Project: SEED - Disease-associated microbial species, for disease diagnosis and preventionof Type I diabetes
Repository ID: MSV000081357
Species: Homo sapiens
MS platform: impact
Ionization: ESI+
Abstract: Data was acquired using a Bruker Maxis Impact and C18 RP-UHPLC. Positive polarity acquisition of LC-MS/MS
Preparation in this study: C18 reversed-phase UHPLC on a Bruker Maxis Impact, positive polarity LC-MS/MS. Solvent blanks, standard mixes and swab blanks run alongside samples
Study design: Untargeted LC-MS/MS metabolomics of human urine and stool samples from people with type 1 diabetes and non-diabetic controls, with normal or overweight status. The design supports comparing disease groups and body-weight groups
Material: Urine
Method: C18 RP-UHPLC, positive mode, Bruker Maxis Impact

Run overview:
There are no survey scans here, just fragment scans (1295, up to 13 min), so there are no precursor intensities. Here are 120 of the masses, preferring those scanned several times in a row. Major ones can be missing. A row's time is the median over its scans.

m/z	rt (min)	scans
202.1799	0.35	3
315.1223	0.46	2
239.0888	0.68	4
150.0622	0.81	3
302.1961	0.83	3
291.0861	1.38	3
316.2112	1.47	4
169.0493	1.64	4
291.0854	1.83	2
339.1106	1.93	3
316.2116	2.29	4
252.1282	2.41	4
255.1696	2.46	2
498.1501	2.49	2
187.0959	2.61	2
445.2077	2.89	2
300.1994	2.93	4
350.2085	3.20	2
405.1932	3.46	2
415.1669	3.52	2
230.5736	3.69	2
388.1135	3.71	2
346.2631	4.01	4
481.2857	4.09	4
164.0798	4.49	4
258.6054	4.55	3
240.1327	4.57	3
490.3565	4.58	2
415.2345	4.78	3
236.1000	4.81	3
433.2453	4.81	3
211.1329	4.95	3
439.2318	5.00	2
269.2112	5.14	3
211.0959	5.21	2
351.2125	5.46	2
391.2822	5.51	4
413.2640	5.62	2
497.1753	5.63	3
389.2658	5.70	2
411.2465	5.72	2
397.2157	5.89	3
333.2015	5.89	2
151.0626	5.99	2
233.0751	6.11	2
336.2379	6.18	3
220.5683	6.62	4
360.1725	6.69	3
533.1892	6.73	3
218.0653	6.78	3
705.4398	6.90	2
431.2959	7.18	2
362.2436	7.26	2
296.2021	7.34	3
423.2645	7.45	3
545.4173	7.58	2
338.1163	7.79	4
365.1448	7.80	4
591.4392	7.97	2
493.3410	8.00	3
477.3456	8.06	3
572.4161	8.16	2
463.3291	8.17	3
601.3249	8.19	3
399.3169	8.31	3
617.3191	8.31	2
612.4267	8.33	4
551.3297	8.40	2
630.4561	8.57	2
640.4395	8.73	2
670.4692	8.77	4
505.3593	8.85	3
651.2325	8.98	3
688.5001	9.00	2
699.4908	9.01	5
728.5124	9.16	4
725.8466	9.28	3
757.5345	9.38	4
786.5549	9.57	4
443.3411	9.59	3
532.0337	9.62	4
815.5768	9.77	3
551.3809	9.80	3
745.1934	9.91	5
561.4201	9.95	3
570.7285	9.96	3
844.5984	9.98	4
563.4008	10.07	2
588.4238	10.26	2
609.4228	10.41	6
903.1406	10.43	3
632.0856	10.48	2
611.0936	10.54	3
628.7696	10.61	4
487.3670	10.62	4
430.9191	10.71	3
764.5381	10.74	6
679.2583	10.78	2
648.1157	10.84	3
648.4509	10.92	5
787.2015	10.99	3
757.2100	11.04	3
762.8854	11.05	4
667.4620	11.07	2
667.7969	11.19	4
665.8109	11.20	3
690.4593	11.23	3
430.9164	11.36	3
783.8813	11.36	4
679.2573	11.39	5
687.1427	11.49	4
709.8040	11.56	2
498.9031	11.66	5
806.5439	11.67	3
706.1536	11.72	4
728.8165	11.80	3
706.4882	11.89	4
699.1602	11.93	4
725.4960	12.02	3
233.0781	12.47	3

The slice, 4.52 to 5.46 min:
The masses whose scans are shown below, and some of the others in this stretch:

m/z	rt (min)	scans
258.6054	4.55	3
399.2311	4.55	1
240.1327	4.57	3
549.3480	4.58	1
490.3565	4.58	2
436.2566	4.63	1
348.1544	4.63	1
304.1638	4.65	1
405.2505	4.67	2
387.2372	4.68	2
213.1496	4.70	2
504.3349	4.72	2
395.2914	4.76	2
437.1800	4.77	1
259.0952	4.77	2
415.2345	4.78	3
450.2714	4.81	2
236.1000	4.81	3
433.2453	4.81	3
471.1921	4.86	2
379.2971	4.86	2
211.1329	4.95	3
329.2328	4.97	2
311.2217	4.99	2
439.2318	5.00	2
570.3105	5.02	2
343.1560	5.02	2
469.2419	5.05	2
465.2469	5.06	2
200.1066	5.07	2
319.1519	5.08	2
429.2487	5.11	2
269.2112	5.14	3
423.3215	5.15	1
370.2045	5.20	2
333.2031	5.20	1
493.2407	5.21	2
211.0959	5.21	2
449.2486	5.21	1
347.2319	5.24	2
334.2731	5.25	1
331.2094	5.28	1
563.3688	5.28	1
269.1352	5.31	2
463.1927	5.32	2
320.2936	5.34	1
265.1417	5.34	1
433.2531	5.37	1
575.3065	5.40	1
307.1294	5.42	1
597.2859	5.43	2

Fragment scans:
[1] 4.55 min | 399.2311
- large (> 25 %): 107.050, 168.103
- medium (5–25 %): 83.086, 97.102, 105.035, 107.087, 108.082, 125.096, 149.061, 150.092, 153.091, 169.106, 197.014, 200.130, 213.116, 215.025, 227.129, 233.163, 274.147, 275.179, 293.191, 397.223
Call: Ion C23H31N2O4+, likely [M+H]+ of C23H30N2O4; structure open. This scan alone may not settle the call. Confidence 0.77.
Fragment ions: 83.086 = C6H11+ | 97.102 = C7H13+ | 105.035 = C7H5O+ | 107.050 = C7H7O+ | 107.087 = C8H11+ | 108.082 = C7H10N+ | 125.096 = C8H13O+ | 149.061 = C9H9O2+ | 150.092 = C9H12NO+ | 153.091 = C9H13O2+ | 168.103 = C9H14NO2+ | 200.130 = C10H18NO3+ (C13H13NO lost) | 227.129 = C12H19O4+ (C11H12N2 lost) | 233.163 = C14H21N2O+ (C9H10O3 lost) | 274.147 = C16H20NO3+ (C7H11NO lost) | 293.191 = C21H25O+ (C2H6N2O3 lost)

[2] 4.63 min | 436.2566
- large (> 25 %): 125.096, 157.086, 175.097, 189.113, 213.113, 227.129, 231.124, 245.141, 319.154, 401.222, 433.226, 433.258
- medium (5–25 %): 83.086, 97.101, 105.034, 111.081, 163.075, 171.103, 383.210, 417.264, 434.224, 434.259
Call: Tentative composition C20H38NO9+.
Fragment ions: 83.086 = C6H11+ | 97.101 = C7H13+ | 105.034 = C7H5O+ | 111.081 = C7H11O+ | 125.096 = C8H13O+ | 157.086 = C8H13O3+ | 163.075 = C10H11O2+ | 171.103 = C9H15O3+ | 175.097 = C8H15O4+ | 189.113 = C9H17O4+ | 213.113 = C11H17O4+ | 227.129 = C12H19O4+ | 231.124 = C11H19O5+ | 245.141 = C12H21O5+ (C8H17NO4 lost) | 319.154 = C18H23O5+ | 383.210 = C20H31O7+ (2 H2O + NH3 lost) | 401.222 = C20H33O8+ (H2O + NH3 lost)

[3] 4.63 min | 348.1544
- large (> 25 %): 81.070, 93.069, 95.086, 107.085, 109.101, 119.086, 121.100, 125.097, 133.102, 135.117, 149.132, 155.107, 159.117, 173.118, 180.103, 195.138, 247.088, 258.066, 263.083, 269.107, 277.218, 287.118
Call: Candidate ion formulas, none certain: C17H22N3O5+, score 0.14.

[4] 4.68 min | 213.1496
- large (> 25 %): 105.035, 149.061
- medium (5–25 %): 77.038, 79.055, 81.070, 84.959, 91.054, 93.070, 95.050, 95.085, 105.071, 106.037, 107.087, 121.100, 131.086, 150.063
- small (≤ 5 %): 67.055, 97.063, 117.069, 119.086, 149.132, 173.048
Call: The ion is C12H21O3+. Confidence 0.99.
Fragment ions: 67.055 = C5H7+ (C7H14O3 lost) | 77.038 = C6H5+ | 79.055 = C6H7+ (C6H14O3 lost) | 81.070 = C6H9+ (C6H12O3 lost) | 91.054 = C7H7+ | 93.070 = C7H9+ (C5H12O3 lost) | 95.050 = C6H7O+ (C6H14O2 lost) | 95.085 = C7H11+ (C5H10O3 lost) | 105.035 = C7H5O+ | 105.071 = C8H9+ | 107.087 = C8H11+ (C4H10O3 lost) | 117.069 = C9H9+ | 119.086 = C9H11+ | 121.100 = C9H13+ (C3H8O3 lost) | 131.086 = C10H11+ | 149.132 = C11H17+ (CH2O2 + H2O lost)

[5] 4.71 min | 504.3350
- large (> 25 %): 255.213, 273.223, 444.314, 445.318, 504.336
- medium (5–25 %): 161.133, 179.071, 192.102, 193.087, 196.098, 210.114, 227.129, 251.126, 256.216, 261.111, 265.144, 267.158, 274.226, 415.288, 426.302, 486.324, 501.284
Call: Ion C29H46NO6+, likely [M+H]+ of C29H45NO6; structure open. Confidence 0.94. Class: Steroids and steroid derivatives.
Structure candidates for C29H45NO6 [M+H]+, most likely first: CC(=O)OC1CC(C(=O)O)CNC12OC1CC3C4CCC5CC(O)CCC5(C)C4CCC3(C)C1C2C (in silico) (0.11) | none of these (0.89)
Fragment ions: 161.133 = C12H17+ | 179.071 = C10H11O3+ | 192.102 = C11H14NO2+ | 193.087 = C11H13O3+ | 196.098 = C10H14NO3+ | 210.114 = C11H16NO3+ | 227.129 = C12H19O4+ | 251.126 = C14H19O4+ | 255.213 = C19H27+ | 261.111 = C15H17O4+ | 265.144 = C15H21O4+ | 267.158 = C15H23O4+ | 273.223 = C19H29O+ | 426.302 = C27H40NO3+ (C2H6O3 lost) | 444.314 = C27H42NO4+ (C2H4O2 lost) | 486.324 = C29H44NO5+ (H2O lost) | 504.336 = C29H46NO6+ precursor

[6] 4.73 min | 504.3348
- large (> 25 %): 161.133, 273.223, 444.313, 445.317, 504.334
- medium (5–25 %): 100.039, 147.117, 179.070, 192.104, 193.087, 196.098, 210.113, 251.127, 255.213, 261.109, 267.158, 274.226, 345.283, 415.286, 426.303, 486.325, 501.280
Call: Ion C29H46NO6+, likely [M+H]+ of C29H45NO6; structure open. This scan alone may not settle the call. Confidence 0.90.
Structure candidates for C29H45NO6 [M+H]+, most likely first: CC(=O)OC1CC(C(=O)O)CNC12OC1CC3C4CCC5CC(O)CCC5(C)C4CCC3(C)C1C2C (in silico) (0.10) | none of these (0.90)
Fragment ions: 100.039 = C4H6NO2+ | 147.117 = C11H15+ | 161.133 = C12H17+ | 179.070 = C10H11O3+ | 192.104 = C11H14NO2+ | 193.087 = C11H13O3+ | 196.098 = C10H14NO3+ | 210.113 = C11H16NO3+ | 251.127 = C14H19O4+ | 255.213 = C19H27+ | 267.158 = C15H23O4+ | 273.223 = C19H29O+ | 345.283 = C23H37O2+ (C6H9NO4 lost) | 415.286 = C26H39O4+ (C3H7NO2 lost) | 426.303 = C27H40NO3+ (C2H6O3 lost) | 444.313 = C27H42NO4+ (C2H4O2 lost) | 486.325 = C29H44NO5+ (H2O lost) | 504.334 = C29H46NO6+ precursor

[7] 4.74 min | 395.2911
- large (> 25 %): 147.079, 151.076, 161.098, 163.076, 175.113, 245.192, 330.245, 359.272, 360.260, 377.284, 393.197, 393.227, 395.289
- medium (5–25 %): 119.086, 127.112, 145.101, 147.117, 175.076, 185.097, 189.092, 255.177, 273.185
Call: Mass differences fit 2 H2O to 359.272. Small ions: 147.117 C11H15+.

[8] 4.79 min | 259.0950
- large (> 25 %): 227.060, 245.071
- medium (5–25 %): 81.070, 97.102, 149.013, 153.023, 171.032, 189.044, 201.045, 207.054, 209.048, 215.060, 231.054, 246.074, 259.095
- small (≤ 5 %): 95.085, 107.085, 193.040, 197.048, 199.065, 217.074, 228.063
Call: Reads as iron adduct ion (FeC9H24O3Na+). Confidence 0.88.

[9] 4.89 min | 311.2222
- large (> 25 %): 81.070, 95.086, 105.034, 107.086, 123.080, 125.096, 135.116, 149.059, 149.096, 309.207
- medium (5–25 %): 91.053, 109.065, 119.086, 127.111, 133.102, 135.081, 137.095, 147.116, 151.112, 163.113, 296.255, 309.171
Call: The ion is C18H31O4+. Confidence 0.98.
Fragment ions: 81.070 = C6H9+ | 91.053 = C7H7+ | 95.086 = C7H11+ | 105.034 = C7H5O+ | 107.086 = C8H11+ | 109.065 = C7H9O+ | 119.086 = C9H11+ (C9H20O4 lost) | 123.080 = C8H11O+ (C10H20O3 lost) | 125.096 = C8H13O+ (C10H18O3 lost) | 127.111 = C8H15O+ (C10H16O3 lost) | 133.102 = C10H13+ (C8H18O4 lost) | 135.081 = C9H11O+ (C9H20O3 lost) | 135.116 = C10H15+ (C8H16O4 lost) | 137.095 = C9H13O+ (C9H18O3 lost) | 147.116 = C11H15+ (C7H16O4 lost) | 149.059 = C9H9O2+ | 149.096 = C10H13O+ (C8H18O3 lost) | 151.112 = C10H15O+ (C8H16O3 lost) | 163.113 = C11H15O+ (C7H16O3 lost)

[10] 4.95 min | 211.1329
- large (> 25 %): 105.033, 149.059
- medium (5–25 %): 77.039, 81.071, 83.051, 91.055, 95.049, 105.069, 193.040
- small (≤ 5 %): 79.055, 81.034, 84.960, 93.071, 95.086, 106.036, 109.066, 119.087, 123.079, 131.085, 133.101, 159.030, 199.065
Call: Ion C12H19O3+, likely [M+H]+ of C12H18O3; structure open. Confidence 0.84.
Fragment ions: 77.039 = C6H5+ (C6H14O3 lost) | 79.055 = C6H7+ (C6H12O3 lost) | 81.071 = C6H9+ (C6H10O3 lost) | 83.051 = C5H7O+ (C7H12O2 lost) | 91.055 = C7H7+ (C5H12O3 lost) | 95.049 = C6H7O+ (C6H12O2 lost) | 95.086 = C7H11+ (C5H8O3 lost) | 105.033 = C7H5O+ | 105.069 = C8H9+ (C4H10O3 lost) | 149.059 = C9H9O2+

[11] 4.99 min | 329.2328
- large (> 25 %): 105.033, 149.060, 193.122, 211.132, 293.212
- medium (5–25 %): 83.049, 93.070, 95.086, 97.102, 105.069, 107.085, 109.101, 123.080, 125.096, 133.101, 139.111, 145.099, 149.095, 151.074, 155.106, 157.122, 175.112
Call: Tentatively the lipid FA 18:2;O3 (C18H32O5, [M+H]+). Confidence 0.57.
Fragment ions: 83.049 = C5H7O+ | 93.070 = C7H9+ | 95.086 = C7H11+ | 97.102 = C7H13+ | 105.033 = C7H5O+ | 105.069 = C8H9+ | 107.085 = C8H11+ | 109.101 = C8H13+ | 123.080 = C8H11O+ | 125.096 = C8H13O+ | 133.101 = C10H13+ | 139.111 = C9H15O+ (C9H18O4 lost) | 149.060 = C9H9O2+ | 149.095 = C10H13O+ | 151.074 = C9H11O2+ | 155.106 = C9H15O2+ (C9H18O3 lost) | 157.122 = C9H17O2+ (C9H16O3 lost) | 175.112 = C12H15O+ | 211.132 = C12H19O3+ (C6H14O2 lost) | 293.212 = C18H29O3+ (2 H2O lost)

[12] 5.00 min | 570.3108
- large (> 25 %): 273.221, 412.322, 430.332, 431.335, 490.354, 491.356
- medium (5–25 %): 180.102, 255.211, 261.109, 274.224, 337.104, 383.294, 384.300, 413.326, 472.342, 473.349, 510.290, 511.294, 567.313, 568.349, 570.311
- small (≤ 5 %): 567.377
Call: Ion C29H48NO8S+, likely [M+H]+ of C29H47NO8S; structure open. Confidence 0.94.
Fragment ions: 180.102 = C10H14NO2+ | 255.211 = C19H27+ | 273.221 = C19H29O+ | 472.342 = C29H46NO4+ (H2O4S lost) | 490.354 = C29H48NO5+ (SO3 lost) | 510.290 = C27H44NO6S+ (C2H4O2 lost) | 570.311 = C29H48NO8S+ precursor

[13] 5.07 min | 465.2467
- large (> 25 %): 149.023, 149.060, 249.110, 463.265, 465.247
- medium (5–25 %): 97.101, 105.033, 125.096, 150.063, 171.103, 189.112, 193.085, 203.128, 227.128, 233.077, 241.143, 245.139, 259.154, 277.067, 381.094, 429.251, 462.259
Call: Tentative composition C23H38NaO8+. Confidence 0.68.
Structure candidates for C23H38O8 [M+Na]+, most likely first: CCCCOCCOCCOCCOCCOCCOCCOC(=O)c1ccccc1 (0.48) | none of these (0.52)
Fragment ions: 97.101 = C7H13+ | 125.096 = C8H13O+ | 149.060 = C9H9O2+ | 171.103 = C9H15O3+ | 189.112 = C9H17O4+ | 203.128 = C10H19O4+ | 233.077 = C11H14NaO4+ | 277.067 = C12H14NaO6+ (C11H24O2 lost) | 465.247 = C23H38NaO8+ precursor

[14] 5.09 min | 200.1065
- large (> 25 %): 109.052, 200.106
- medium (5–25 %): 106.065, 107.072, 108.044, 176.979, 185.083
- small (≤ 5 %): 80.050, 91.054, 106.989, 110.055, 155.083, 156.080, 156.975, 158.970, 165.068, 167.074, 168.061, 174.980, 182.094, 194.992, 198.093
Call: Tentatively 3-(4-methylanilino)phenol, Cc1ccc(Nc2cccc(O)c2)cc1 or a related isomer (C13H13NO, [M+H]+). Confidence 0.50. Class: Benzene and substituted derivatives.
Fragment ions: 80.050 = C5H6N+ (C8H8O lost) | 106.065 = C7H8N+ (C6H6O lost) | 108.044 = C6H6NO+ (C7H8 lost) | 200.106 = C13H14NO+ precursor

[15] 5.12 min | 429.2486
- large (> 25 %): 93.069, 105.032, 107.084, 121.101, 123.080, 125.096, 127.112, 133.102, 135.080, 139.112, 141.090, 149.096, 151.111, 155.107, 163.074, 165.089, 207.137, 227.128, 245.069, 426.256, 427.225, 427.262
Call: Tentative composition C22H37O8+. Confidence 0.70.
Fragment ions: 93.069 = C7H9+ | 105.032 = C7H5O+ | 107.084 = C8H11+ | 121.101 = C9H13+ | 123.080 = C8H11O+ | 125.096 = C8H13O+ | 127.112 = C8H15O+ | 133.102 = C10H13+ | 135.080 = C9H11O+ | 139.112 = C9H15O+ | 141.090 = C8H13O2+ | 149.096 = C10H13O+ | 151.111 = C10H15O+ | 155.107 = C9H15O2+ | 163.074 = C10H11O2+ | 207.137 = C13H19O2+ | 227.128 = C12H19O4+ | 245.069 = C10H13O7+ (C12H24O lost)

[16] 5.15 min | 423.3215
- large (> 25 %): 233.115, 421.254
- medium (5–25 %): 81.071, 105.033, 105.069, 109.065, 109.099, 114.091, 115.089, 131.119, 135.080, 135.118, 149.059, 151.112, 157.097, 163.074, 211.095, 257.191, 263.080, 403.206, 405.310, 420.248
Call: Mass differences fit H2O to 405.310. Small ions: 135.118 C10H15+, 81.071 C6H9+.

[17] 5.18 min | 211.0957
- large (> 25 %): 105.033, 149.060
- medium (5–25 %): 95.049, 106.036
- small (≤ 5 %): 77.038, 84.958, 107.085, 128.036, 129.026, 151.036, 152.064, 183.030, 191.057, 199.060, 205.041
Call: Ion C11H15O4+, likely [M+H]+ of C11H14O4; structure open. Confidence 0.96.
Structure candidates for C11H14O4 [M+H]+, most likely first: 2-(2-Hydroxyethoxy)ethyl benzoate, O=C(OCCOCCO)c1ccccc1 (0.62) | none of these (0.38)
Fragment ions: 77.038 = C6H5+ (C5H10O4 lost) | 95.049 = C6H7O+ (C5H8O3 lost) | 105.033 = C7H5O+ (C4H10O3 lost) | 149.060 = C9H9O2+ (C2H6O2 lost)

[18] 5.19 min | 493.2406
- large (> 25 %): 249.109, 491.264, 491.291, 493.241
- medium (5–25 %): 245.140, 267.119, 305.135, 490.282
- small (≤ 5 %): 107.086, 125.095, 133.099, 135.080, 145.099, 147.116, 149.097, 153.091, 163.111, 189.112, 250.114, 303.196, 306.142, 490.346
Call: Tentative composition C24H38NaO9+. This scan alone may not settle the call.

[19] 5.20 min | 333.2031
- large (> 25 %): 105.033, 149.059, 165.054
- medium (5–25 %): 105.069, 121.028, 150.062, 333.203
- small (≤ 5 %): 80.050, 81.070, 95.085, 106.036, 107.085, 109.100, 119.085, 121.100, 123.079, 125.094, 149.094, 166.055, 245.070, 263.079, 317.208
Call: Tentative composition C20H29O4+. This scan alone may not settle the call. Confidence 0.68.
Fragment ions: 81.070 = C6H9+ | 105.033 = C7H5O+ | 105.069 = C8H9+ | 121.028 = C7H5O2+ | 121.100 = C9H13+ | 149.059 = C9H9O2+ (C11H20O2 lost) | 165.054 = C9H9O3+ (C11H20O lost) | 333.203 = C20H29O4+ precursor

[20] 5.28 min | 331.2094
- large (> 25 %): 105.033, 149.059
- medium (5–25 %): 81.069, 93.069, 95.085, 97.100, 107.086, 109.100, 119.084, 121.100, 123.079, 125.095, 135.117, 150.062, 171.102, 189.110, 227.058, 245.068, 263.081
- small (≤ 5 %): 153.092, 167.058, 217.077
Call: Tentative composition C17H31O6+. This ion alone may not settle the call. Confidence 0.73.
Fragment ions: 81.069 = C6H9+ | 93.069 = C7H9+ | 95.085 = C7H11+ | 97.100 = C7H13+ | 105.033 = C7H5O+ | 107.086 = C8H11+ | 109.100 = C8H13+ | 119.084 = C9H11+ | 121.100 = C9H13+ | 123.079 = C8H11O+ | 125.095 = C8H13O+ | 135.117 = C10H15+ (C7H16O6 lost) | 149.059 = C9H9O2+ | 153.092 = C9H13O2+ (C8H18O4 lost) | 171.102 = C9H15O3+ (C8H16O3 lost) | 189.110 = C9H17O4+ (C8H14O2 lost)

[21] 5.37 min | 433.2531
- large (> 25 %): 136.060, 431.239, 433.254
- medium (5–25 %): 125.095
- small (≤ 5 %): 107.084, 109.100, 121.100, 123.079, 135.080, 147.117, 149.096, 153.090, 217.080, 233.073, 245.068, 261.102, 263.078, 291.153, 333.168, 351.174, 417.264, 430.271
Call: Candidate ion formulas, none certain: C20H37N2O8+, score 0.11.

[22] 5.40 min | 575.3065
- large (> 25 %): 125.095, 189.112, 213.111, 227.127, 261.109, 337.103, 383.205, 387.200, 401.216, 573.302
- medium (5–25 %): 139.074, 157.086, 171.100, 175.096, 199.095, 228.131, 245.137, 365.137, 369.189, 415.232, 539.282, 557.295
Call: Mass differences fit H2O to 557.295, 2 H2O to 539.282. Candidate ion formulas, none certain: C29H43N4O8+, score 0.12.

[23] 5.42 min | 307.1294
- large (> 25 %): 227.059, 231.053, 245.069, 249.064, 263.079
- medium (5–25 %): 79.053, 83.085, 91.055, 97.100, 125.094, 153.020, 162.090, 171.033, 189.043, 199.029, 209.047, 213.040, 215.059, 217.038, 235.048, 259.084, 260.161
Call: Small ions: 97.100 C7H13+, 83.085 C6H11+. Candidate ion formulas, none certain: C15H19N2O5+, score 0.33.

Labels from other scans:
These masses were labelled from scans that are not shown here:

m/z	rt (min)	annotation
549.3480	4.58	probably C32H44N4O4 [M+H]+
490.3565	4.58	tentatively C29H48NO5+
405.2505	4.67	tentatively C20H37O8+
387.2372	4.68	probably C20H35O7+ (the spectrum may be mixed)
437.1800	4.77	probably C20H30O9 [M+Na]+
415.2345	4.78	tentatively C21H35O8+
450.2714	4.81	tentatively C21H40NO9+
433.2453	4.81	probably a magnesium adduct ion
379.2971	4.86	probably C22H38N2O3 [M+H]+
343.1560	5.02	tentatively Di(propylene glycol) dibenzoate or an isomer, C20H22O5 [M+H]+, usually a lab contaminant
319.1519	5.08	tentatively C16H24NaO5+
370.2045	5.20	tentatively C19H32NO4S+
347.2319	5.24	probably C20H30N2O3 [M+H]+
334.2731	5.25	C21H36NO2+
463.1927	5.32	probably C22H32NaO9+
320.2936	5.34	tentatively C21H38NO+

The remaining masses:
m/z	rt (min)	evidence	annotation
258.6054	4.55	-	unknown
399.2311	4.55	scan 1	probably C23H30N2O4 [M+H]+
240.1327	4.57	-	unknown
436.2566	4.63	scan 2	tentatively C20H38NO9+
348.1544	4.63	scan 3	unknown
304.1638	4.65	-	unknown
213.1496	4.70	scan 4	C12H21O3+
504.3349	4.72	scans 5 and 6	probably C29H45NO6 [M+H]+
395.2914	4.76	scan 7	unknown
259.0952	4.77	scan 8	probably an iron adduct ion
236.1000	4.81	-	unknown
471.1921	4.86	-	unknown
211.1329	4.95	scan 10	probably C12H18O3 [M+H]+
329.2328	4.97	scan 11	tentatively FA 18:2;O3, C18H32O5 [M+H]+
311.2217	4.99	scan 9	C18H31O4+
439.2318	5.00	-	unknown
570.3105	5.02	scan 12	probably C29H47NO8S [M+H]+
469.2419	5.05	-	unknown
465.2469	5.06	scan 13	tentatively C23H38NaO8+
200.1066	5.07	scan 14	tentatively 3-(4-methylanilino)phenol or an isomer, C13H13NO [M+H]+
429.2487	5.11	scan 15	tentatively C22H37O8+
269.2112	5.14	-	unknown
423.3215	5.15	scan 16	unknown
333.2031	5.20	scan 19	tentatively C20H29O4+
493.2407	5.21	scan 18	tentatively C24H38NaO9+
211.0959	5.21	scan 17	probably C11H14O4 [M+H]+
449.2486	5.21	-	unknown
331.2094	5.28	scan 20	tentatively C17H31O6+
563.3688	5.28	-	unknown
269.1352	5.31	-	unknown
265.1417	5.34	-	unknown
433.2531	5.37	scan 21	unknown
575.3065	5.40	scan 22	unknown
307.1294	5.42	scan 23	unknown
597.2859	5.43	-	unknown